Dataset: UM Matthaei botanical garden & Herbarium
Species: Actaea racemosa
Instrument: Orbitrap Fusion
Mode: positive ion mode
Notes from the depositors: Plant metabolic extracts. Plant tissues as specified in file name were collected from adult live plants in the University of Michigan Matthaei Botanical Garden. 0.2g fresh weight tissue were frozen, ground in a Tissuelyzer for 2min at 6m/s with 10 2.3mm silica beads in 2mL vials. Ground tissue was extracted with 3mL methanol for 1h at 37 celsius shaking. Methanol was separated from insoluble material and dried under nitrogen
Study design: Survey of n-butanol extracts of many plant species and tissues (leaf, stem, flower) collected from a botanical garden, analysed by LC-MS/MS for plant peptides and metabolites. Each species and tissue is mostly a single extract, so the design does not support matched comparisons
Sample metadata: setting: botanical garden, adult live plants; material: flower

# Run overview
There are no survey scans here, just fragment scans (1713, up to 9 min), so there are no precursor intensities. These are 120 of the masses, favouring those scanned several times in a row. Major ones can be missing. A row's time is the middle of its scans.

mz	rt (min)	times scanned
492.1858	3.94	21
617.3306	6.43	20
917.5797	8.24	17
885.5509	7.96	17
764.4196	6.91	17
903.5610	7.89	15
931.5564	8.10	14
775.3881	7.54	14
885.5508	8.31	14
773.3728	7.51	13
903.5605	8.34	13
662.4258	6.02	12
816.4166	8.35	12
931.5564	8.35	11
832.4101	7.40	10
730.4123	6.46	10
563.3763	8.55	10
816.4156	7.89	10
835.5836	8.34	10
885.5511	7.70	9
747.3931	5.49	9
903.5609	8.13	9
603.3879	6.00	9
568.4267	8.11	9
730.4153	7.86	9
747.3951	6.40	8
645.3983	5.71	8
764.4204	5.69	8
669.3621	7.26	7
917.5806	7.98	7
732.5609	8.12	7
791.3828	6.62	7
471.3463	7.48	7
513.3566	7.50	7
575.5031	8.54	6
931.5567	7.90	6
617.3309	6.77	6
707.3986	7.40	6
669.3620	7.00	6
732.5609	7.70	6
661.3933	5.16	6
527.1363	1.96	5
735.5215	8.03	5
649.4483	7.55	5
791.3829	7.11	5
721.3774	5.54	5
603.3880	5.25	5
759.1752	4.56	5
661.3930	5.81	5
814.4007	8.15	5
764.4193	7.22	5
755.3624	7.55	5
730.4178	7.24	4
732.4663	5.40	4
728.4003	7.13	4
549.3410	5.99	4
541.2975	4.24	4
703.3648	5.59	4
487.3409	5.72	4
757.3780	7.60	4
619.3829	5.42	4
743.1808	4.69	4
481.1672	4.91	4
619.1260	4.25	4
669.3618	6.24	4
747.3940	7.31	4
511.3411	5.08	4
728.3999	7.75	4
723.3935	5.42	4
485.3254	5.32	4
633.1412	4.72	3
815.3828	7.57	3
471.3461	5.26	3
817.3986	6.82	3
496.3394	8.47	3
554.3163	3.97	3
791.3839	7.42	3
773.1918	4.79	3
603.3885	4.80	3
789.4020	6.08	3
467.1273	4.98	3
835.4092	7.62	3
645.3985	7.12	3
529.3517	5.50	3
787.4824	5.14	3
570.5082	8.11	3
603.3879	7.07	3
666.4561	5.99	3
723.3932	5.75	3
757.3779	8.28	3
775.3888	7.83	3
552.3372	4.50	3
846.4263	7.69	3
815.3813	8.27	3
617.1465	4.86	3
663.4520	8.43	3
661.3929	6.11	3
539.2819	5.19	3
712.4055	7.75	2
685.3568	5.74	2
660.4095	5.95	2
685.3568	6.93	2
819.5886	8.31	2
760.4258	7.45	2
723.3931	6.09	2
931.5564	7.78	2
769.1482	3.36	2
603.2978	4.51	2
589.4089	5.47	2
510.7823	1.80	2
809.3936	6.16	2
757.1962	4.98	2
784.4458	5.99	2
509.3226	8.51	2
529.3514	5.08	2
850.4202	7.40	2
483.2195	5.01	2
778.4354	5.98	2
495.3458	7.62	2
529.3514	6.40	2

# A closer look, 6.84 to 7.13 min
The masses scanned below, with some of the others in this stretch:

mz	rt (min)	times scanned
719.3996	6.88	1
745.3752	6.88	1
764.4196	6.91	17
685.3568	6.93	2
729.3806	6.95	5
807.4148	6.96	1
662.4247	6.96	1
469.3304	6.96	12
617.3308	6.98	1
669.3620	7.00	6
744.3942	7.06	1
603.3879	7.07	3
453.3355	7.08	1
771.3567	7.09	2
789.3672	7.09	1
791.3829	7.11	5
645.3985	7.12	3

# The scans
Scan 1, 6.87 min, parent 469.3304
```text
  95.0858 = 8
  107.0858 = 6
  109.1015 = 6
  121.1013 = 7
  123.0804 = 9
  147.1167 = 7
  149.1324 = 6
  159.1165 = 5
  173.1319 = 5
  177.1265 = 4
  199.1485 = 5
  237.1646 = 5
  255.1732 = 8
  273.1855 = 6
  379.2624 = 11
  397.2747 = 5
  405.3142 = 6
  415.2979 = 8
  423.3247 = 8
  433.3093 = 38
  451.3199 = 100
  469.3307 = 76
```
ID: Ion formula C30H45O4+; adduct and structure open. Confidence 1.00. Likely class: Steroids and steroid derivatives.
Peak formulas, by exact mass: 95.0858 C7H11+; 107.0858 C8H11+; 109.1015 C8H13+; 123.0804 C8H11O+; 147.1167 C11H15+; 149.1324 C11H17+; 173.1319 C13H17+; 199.1485 C15H19+; 237.1646 C18H21+; 273.1855 C18H25O2+; 379.2624 C26H35O2+; 397.2747 C26H37O3+; 405.3142 C29H41O+; 415.2979 C30H39O+; 423.3247 C29H43O2+; 433.3093 C30H41O2+; 451.3199 C30H43O3+; 469.3307 C30H45O4+ precursor

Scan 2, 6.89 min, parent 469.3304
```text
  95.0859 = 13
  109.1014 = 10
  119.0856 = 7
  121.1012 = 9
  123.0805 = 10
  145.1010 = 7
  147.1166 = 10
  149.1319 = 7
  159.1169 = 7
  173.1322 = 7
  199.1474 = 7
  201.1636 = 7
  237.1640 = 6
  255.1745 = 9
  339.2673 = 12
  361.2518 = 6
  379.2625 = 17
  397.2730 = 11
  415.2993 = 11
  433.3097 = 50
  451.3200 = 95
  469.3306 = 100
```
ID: Ion formula C30H45O4+; adduct and structure open. Confidence 1.00. Likely class: Steroids and steroid derivatives.
Peak formulas, by exact mass: 95.0859 C7H11+; 109.1014 C8H13+; 119.0856 C9H11+; 123.0805 C8H11O+; 145.1010 C11H13+; 147.1166 C11H15+; 149.1319 C11H17+; 173.1322 C13H17+; 199.1474 C15H19+; 201.1636 C15H21+; 237.1640 C18H21+; 255.1745 C18H23O+; 339.2673 C24H35O+; 379.2625 C26H35O2+; 397.2730 C26H37O3+; 415.2993 C30H39O+; 433.3097 C30H41O2+; 451.3200 C30H43O3+; 469.3306 C30H45O4+ precursor

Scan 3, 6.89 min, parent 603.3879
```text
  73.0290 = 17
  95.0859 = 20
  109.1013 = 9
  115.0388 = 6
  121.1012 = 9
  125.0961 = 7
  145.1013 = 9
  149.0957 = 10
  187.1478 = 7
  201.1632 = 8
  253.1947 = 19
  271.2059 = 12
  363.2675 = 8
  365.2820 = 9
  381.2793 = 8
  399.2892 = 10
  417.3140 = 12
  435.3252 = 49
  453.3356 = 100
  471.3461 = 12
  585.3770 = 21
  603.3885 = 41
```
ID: Ion formula C35H55O8+; adduct and structure open. Confidence 0.99.
Peak formulas, by exact mass: 73.0290 C3H5O2+; 95.0859 C7H11+; 109.1013 C8H13+; 115.0388 C5H7O3+; 125.0961 C8H13O+; 145.1013 C11H13+; 149.0957 C10H13O+; 201.1632 C15H21+; 253.1947 C19H25+; 271.2059 C19H27O+; 363.2675 C26H35O+; 381.2793 C26H37O2+; 399.2892 C26H39O3+; 435.3252 C30H43O2+; 453.3356 C30H45O3+; 471.3461 C30H47O4+; 585.3770 C35H53O7+; 603.3885 C35H55O8+ precursor

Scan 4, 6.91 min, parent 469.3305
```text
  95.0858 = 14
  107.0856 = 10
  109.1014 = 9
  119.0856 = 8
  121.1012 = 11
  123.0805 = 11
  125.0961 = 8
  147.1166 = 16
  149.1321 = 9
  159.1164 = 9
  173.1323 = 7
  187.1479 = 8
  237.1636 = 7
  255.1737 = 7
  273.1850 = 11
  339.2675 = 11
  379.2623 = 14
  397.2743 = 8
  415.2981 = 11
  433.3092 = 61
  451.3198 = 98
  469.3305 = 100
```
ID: Ion formula C30H45O4+; adduct and structure open. Confidence 1.00. Likely class: Steroids and steroid derivatives.
Peak formulas, by exact mass: 95.0858 C7H11+; 107.0856 C8H11+; 109.1014 C8H13+; 119.0856 C9H11+; 123.0805 C8H11O+; 125.0961 C8H13O+; 147.1166 C11H15+; 149.1321 C11H17+; 173.1323 C13H17+; 237.1636 C18H21+; 255.1737 C18H23O+; 273.1850 C18H25O2+; 339.2675 C24H35O+; 379.2623 C26H35O2+; 397.2743 C26H37O3+; 415.2981 C30H39O+; 433.3092 C30H41O2+; 451.3198 C30H43O3+; 469.3305 C30H45O4+ precursor

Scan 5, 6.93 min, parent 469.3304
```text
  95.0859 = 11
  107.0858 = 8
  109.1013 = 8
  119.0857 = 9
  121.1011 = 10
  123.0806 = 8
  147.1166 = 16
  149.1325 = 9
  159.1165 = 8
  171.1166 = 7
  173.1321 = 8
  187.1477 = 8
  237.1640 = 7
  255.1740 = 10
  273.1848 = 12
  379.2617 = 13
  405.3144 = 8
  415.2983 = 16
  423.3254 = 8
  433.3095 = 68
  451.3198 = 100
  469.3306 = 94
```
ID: Ion formula C30H45O4+; adduct and structure open. Confidence 1.00. Likely class: Steroids and steroid derivatives.
Peak formulas, by exact mass: 95.0859 C7H11+; 107.0858 C8H11+; 109.1013 C8H13+; 119.0857 C9H11+; 123.0806 C8H11O+; 147.1166 C11H15+; 149.1325 C11H17+; 171.1166 C13H15+; 173.1321 C13H17+; 237.1640 C18H21+; 255.1740 C18H23O+; 273.1848 C18H25O2+; 379.2617 C26H35O2+; 405.3144 C29H41O+; 415.2983 C30H39O+; 423.3254 C29H43O2+; 433.3095 C30H41O2+; 451.3198 C30H43O3+; 469.3306 C30H45O4+ precursor

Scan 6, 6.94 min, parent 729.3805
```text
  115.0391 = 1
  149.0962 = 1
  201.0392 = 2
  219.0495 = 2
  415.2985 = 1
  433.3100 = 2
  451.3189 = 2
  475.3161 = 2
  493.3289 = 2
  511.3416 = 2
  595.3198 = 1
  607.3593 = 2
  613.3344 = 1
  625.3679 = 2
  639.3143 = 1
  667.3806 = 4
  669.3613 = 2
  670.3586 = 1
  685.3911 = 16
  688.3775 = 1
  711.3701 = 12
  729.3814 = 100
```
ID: Likely formula C38H58O12 ([M+Na]+, ion C38H58NaO12+). Confidence 0.80.
Structure candidates for C38H58O12 [M+Na]+, most likely first: CC1C2OC(C)(C)C(O)C2(O)OC2CC3(C)C4CCC5C(C)(C)C(OC6OCC(O)C(O)C6OC(=O)CC(=O)O)CCC56CC46CCC3(C)C21 18%; none of these 82%
Peak formulas, by exact mass: 115.0391 C5H7O3+; 219.0495 C8H11O7+; 493.3289 C30H46NaO4+; 607.3593 C35H52NaO7+; 613.3344 C33H50NaO9+; 667.3806 C37H56NaO9+; 669.3613 C36H54NaO10+; 685.3911 C37H58NaO10+; 711.3701 C38H56NaO11+; 729.3814 C38H58NaO12+ precursor

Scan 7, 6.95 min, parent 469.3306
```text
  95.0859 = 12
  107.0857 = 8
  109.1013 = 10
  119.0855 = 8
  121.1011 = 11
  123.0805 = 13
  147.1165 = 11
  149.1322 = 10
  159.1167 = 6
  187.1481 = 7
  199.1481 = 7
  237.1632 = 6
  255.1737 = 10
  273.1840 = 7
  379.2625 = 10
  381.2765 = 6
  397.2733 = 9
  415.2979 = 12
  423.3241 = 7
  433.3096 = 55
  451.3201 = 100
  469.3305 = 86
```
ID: Ion formula C30H45O4+; adduct and structure open. Confidence 1.00. Likely class: Steroids and steroid derivatives.
Peak formulas, by exact mass: 95.0859 C7H11+; 107.0857 C8H11+; 109.1013 C8H13+; 119.0855 C9H11+; 123.0805 C8H11O+; 147.1165 C11H15+; 149.1322 C11H17+; 199.1481 C15H19+; 237.1632 C18H21+; 255.1737 C18H23O+; 273.1840 C18H25O2+; 379.2625 C26H35O2+; 397.2733 C26H37O3+; 415.2979 C30H39O+; 423.3241 C29H43O2+; 433.3096 C30H41O2+; 451.3201 C30H43O3+; 469.3305 C30H45O4+ precursor

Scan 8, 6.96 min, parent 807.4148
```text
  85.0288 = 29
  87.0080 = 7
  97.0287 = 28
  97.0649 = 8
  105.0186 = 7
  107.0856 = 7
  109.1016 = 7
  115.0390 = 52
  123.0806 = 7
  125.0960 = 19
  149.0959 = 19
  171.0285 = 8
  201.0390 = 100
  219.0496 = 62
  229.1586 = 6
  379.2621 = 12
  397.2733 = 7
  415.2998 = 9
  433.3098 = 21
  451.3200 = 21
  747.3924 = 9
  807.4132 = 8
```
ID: Best ion formula, uncertain: C42H63O15+. Confidence 0.57.
Peak formulas, by exact mass: 85.0288 C4H5O2+; 87.0080 C3H3O3+; 97.0287 C5H5O2+; 97.0649 C6H9O+; 105.0186 C3H5O4+; 107.0856 C8H11+; 109.1016 C8H13+; 115.0390 C5H7O3+; 123.0806 C8H11O+; 125.0960 C8H13O+; 149.0959 C10H13O+; 171.0285 C7H7O5+; 219.0496 C8H11O7+; 229.1586 C16H21O+; 379.2621 C26H35O2+; 397.2733 C26H37O3+; 415.2998 C30H39O+; 433.3098 C30H41O2+; 451.3200 C30H43O3+; 747.3924 C40H59O13+; 807.4132 C42H63O15+ precursor

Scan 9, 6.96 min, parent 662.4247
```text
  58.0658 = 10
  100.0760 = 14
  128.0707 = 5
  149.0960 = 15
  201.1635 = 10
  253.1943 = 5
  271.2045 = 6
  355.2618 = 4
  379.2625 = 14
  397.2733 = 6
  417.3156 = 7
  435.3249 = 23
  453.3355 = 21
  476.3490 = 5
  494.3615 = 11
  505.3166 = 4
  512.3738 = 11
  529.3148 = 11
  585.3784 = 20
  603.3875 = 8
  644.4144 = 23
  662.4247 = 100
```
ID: Ion formula C37H60NO9+; adduct and structure open. Confidence 0.99.
Peak formulas, by exact mass: 58.0658 C3H8N+; 100.0760 C5H10NO+; 128.0707 C6H10NO2+; 149.0960 C10H13O+; 201.1635 C15H21+; 253.1943 C19H25+; 271.2045 C19H27O+; 355.2618 C24H35O2+; 379.2625 C26H35O2+; 397.2733 C26H37O3+; 435.3249 C30H43O2+; 453.3355 C30H45O3+; 476.3490 C29H48O5+•; 494.3615 C32H48NO3+; 505.3166 C29H45O7+; 512.3738 C32H50NO4+; 529.3148 C31H45O7+; 585.3784 C35H53O7+; 603.3875 C35H55O8+; 644.4144 C37H58NO8+; 662.4247 C37H60NO9+ precursor

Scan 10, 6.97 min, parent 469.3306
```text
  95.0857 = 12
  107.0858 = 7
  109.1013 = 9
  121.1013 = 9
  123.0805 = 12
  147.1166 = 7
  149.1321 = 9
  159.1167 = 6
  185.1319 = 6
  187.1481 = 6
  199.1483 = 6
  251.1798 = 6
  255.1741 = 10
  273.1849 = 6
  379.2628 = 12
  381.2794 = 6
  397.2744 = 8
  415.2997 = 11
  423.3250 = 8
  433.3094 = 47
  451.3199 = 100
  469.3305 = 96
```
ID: Ion formula C30H45O4+; adduct and structure open. Confidence 1.00. Likely class: Steroids and steroid derivatives.
Peak formulas, by exact mass: 95.0857 C7H11+; 107.0858 C8H11+; 109.1013 C8H13+; 123.0805 C8H11O+; 147.1166 C11H15+; 149.1321 C11H17+; 185.1319 C14H17+; 199.1483 C15H19+; 251.1798 C19H23+; 255.1741 C18H23O+; 273.1849 C18H25O2+; 379.2628 C26H35O2+; 381.2794 C26H37O2+; 397.2744 C26H37O3+; 415.2997 C30H39O+; 423.3250 C29H43O2+; 433.3094 C30H41O2+; 451.3199 C30H43O3+; 469.3305 C30H45O4+ precursor

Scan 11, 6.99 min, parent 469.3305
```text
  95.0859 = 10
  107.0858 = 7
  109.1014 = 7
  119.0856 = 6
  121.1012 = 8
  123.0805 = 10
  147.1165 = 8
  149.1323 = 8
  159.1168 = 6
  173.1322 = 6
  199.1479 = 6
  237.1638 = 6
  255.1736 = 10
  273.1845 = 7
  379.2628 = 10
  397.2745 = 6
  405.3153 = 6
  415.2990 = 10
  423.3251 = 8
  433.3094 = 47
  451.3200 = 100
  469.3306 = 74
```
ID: Ion formula C30H45O4+; adduct and structure open. Confidence 1.00. Likely class: Steroids and steroid derivatives.
Peak formulas, by exact mass: 95.0859 C7H11+; 107.0858 C8H11+; 109.1014 C8H13+; 119.0856 C9H11+; 123.0805 C8H11O+; 147.1165 C11H15+; 149.1323 C11H17+; 173.1322 C13H17+; 199.1479 C15H19+; 237.1638 C18H21+; 255.1736 C18H23O+; 273.1845 C18H25O2+; 379.2628 C26H35O2+; 397.2745 C26H37O3+; 405.3153 C29H41O+; 415.2990 C30H39O+; 423.3251 C29H43O2+; 433.3094 C30H41O2+; 451.3200 C30H43O3+; 469.3306 C30H45O4+ precursor

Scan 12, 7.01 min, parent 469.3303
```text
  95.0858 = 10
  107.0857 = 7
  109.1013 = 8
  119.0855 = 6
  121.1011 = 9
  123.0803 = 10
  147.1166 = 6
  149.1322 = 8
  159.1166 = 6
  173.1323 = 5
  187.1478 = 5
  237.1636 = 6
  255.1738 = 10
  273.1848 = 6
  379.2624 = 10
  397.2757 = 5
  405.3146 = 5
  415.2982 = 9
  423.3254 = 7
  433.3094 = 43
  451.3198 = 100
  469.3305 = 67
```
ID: Ion formula C30H45O4+; adduct and structure open. Confidence 1.00. Likely class: Steroids and steroid derivatives.
Peak formulas, by exact mass: 95.0858 C7H11+; 107.0857 C8H11+; 109.1013 C8H13+; 119.0855 C9H11+; 123.0803 C8H11O+; 147.1166 C11H15+; 149.1322 C11H17+; 173.1323 C13H17+; 237.1636 C18H21+; 255.1738 C18H23O+; 273.1848 C18H25O2+; 379.2624 C26H35O2+; 397.2757 C26H37O3+; 405.3146 C29H41O+; 415.2982 C30H39O+; 423.3254 C29H43O2+; 433.3094 C30H41O2+; 451.3198 C30H43O3+; 469.3305 C30H45O4+ precursor

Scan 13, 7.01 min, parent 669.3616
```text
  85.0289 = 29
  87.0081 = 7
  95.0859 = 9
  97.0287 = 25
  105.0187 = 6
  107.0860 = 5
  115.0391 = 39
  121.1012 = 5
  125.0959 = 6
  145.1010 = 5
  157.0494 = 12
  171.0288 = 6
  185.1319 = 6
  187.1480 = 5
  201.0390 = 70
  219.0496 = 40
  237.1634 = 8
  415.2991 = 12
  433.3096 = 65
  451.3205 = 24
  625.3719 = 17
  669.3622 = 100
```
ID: Best ion formula, uncertain: C36H54NaO10+. Another ion of the same compound would help confirm this. Confidence 0.50.
Peak formulas, by exact mass: 85.0289 C4H5O2+; 87.0081 C3H3O3+; 95.0859 C7H11+; 97.0287 C5H5O2+; 105.0187 C3H5O4+; 107.0860 C8H11+; 115.0391 C5H7O3+; 125.0959 C8H13O+; 145.1010 C11H13+; 157.0494 C7H9O4+; 171.0288 C7H7O5+; 185.1319 C14H17+; 219.0496 C8H11O7+; 237.1634 C18H21+; 625.3719 C35H54NaO8+; 669.3622 C36H54NaO10+ precursor

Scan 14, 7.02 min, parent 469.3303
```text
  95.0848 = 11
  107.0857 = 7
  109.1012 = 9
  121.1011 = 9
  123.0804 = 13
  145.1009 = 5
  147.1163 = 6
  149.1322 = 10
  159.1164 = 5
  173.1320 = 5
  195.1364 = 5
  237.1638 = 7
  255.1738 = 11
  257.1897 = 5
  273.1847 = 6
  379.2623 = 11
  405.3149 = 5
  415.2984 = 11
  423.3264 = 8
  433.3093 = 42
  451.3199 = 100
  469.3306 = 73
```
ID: Ion formula C30H45O4+; adduct and structure open. Confidence 1.00. Likely class: Steroids and steroid derivatives.
Peak formulas, by exact mass: 95.0848 C7H11+; 107.0857 C8H11+; 109.1012 C8H13+; 123.0804 C8H11O+; 145.1009 C11H13+; 147.1163 C11H15+; 149.1322 C11H17+; 173.1320 C13H17+; 237.1638 C18H21+; 255.1738 C18H23O+; 257.1897 C18H25O+; 273.1847 C18H25O2+; 379.2623 C26H35O2+; 405.3149 C29H41O+; 415.2984 C30H39O+; 423.3264 C29H43O2+; 433.3093 C30H41O2+; 451.3199 C30H43O3+; 469.3306 C30H45O4+ precursor

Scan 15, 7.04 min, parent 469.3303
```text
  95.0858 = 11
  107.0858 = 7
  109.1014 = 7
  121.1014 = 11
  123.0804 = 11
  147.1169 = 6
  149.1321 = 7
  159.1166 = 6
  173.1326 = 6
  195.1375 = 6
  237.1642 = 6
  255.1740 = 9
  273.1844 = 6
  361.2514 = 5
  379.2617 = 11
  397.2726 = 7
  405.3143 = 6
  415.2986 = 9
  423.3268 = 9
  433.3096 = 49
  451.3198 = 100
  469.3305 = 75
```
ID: Ion formula C30H45O4+; adduct and structure open. Confidence 1.00. Likely class: Steroids and steroid derivatives.
Peak formulas, by exact mass: 95.0858 C7H11+; 107.0858 C8H11+; 109.1014 C8H13+; 123.0804 C8H11O+; 147.1169 C11H15+; 149.1321 C11H17+; 173.1326 C13H17+; 195.1375 C12H19O2+; 237.1642 C18H21+; 255.1740 C18H23O+; 273.1844 C18H25O2+; 379.2617 C26H35O2+; 397.2726 C26H37O3+; 405.3143 C29H41O+; 415.2986 C30H39O+; 423.3268 C29H43O2+; 433.3096 C30H41O2+; 451.3198 C30H43O3+; 469.3305 C30H45O4+ precursor

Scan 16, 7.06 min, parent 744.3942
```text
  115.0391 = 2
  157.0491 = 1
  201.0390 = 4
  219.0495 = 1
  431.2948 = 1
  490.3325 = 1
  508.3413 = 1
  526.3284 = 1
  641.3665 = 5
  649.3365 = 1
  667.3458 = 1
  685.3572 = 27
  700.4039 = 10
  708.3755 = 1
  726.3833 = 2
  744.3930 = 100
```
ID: Precursor loses CO2 to 700.4039. Ranked ion formulas (unconfirmed): C40H58NO12+ 0.63. Top candidate: [M+H]+ of C40H57NO12. Assuming C40H58NO12+: fragments: 726.3833 C40H56NO11+, 700.4039 C39H58NO10+, 685.3572 C38H53O11+, 641.3665 C37H53O9+, 431.2948 C30H39O2+, 219.0495 C8H11O7+, 115.0391 C5H7O3+. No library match.

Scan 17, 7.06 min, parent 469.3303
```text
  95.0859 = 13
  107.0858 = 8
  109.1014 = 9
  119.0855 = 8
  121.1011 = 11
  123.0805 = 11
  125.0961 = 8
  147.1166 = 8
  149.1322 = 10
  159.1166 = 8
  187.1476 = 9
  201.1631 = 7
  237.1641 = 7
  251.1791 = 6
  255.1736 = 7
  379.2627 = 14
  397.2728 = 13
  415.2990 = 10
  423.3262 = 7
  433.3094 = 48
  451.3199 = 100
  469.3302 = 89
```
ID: Ion formula C30H45O4+; adduct and structure open. Confidence 1.00. Likely class: Steroids and steroid derivatives.
Peak formulas, by exact mass: 95.0859 C7H11+; 107.0858 C8H11+; 109.1014 C8H13+; 119.0855 C9H11+; 123.0805 C8H11O+; 125.0961 C8H13O+; 147.1166 C11H15+; 149.1322 C11H17+; 201.1631 C15H21+; 237.1641 C18H21+; 251.1791 C19H23+; 255.1736 C18H23O+; 379.2627 C26H35O2+; 397.2728 C26H37O3+; 415.2990 C30H39O+; 423.3262 C29H43O2+; 433.3094 C30H41O2+; 451.3199 C30H43O3+; 469.3302 C30H45O4+ precursor

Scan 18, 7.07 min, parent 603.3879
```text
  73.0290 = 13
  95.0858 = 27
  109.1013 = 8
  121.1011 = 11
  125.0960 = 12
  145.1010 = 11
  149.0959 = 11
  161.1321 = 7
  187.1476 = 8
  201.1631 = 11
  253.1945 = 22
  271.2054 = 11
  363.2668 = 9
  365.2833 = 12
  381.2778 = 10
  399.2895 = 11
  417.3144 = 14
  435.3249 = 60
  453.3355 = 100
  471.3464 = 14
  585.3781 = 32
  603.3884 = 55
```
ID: Ion formula C35H55O8+; adduct and structure open. Confidence 1.00.
Peak formulas, by exact mass: 73.0290 C3H5O2+; 95.0858 C7H11+; 109.1013 C8H13+; 125.0960 C8H13O+; 145.1010 C11H13+; 149.0959 C10H13O+; 161.1321 C12H17+; 201.1631 C15H21+; 253.1945 C19H25+; 271.2054 C19H27O+; 363.2668 C26H35O+; 365.2833 C26H37O+; 381.2778 C26H37O2+; 399.2895 C26H39O3+; 435.3249 C30H43O2+; 453.3355 C30H45O3+; 471.3464 C30H47O4+; 585.3781 C35H53O7+; 603.3884 C35H55O8+ precursor

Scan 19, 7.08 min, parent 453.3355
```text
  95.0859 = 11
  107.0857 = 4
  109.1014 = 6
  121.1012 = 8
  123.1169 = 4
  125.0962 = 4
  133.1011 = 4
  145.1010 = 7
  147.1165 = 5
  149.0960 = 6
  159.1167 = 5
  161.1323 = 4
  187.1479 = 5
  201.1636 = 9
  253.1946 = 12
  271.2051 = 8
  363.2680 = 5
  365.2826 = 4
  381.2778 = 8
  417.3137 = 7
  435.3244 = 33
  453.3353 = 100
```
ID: Ion formula C30H45O3+; adduct and structure open. Confidence 1.00.
Peak formulas, by exact mass: 95.0859 C7H11+; 107.0857 C8H11+; 109.1014 C8H13+; 123.1169 C9H15+; 125.0962 C8H13O+; 133.1011 C10H13+; 145.1010 C11H13+; 147.1165 C11H15+; 149.0960 C10H13O+; 161.1323 C12H17+; 201.1636 C15H21+; 253.1946 C19H25+; 271.2051 C19H27O+; 363.2680 C26H35O+; 365.2826 C26H37O+; 381.2778 C26H37O2+; 417.3137 C30H41O+; 435.3244 C30H43O2+; 453.3353 C30H45O3+ precursor

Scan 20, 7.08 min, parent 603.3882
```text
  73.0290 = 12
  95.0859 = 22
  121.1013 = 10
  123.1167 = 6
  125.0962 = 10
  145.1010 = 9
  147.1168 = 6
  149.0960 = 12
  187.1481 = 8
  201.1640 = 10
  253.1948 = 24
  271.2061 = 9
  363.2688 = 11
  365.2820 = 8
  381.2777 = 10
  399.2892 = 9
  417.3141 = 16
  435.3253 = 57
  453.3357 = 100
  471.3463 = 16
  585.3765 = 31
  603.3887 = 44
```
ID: Ion formula C35H55O8+; adduct and structure open. Confidence 1.00.
Peak formulas, by exact mass: 73.0290 C3H5O2+; 95.0859 C7H11+; 123.1167 C9H15+; 125.0962 C8H13O+; 145.1010 C11H13+; 147.1168 C11H15+; 149.0960 C10H13O+; 201.1640 C15H21+; 253.1948 C19H25+; 271.2061 C19H27O+; 363.2688 C26H35O+; 381.2777 C26H37O2+; 399.2892 C26H39O3+; 435.3253 C30H43O2+; 453.3357 C30H45O3+; 471.3463 C30H47O4+; 585.3765 C35H53O7+; 603.3887 C35H55O8+ precursor

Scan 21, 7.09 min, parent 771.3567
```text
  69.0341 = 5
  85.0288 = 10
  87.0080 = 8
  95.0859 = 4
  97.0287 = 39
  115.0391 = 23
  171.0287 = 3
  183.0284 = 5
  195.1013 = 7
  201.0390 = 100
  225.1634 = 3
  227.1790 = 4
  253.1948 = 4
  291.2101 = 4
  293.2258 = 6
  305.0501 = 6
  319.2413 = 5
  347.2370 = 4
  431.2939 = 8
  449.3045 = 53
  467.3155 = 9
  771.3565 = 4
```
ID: Small ions: 115.0391 C5H7O3+, 97.0287 C5H5O2+, 87.0080 C3H3O3+, 85.0288 C4H5O2+, 69.0341 C4H5O+. No formula scored well. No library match.

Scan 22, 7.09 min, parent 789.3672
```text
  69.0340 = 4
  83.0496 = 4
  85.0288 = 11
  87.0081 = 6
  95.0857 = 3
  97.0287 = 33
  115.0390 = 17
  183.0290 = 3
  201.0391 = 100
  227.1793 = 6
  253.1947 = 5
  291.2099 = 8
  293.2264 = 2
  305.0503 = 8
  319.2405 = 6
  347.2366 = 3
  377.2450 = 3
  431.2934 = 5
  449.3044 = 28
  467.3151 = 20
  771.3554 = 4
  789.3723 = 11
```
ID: Small ions: 115.0390 C5H7O3+, 97.0287 C5H5O2+, 87.0081 C3H3O3+, 85.0288 C4H5O2+. No formula scored well. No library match.

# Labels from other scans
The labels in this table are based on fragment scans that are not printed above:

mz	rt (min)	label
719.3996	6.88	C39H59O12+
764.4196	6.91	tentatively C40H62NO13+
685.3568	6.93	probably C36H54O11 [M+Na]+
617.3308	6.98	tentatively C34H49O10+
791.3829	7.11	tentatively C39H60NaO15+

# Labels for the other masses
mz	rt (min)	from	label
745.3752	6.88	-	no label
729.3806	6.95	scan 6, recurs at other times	probably C38H58O12 [M+Na]+ (perhaps background, or a peak's tail)
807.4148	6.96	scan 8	tentatively C42H63O15+
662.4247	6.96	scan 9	C37H60NO9+
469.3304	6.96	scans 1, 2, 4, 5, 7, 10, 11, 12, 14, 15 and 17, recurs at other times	C30H45O4+ (perhaps background, or a peak's tail)
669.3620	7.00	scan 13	tentatively C36H54NaO10+
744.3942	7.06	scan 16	no label
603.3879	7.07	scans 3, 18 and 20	C35H55O8+
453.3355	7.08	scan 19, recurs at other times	C30H45O3+ (perhaps background, or a peak's tail)
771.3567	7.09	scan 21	no label
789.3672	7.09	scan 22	no label
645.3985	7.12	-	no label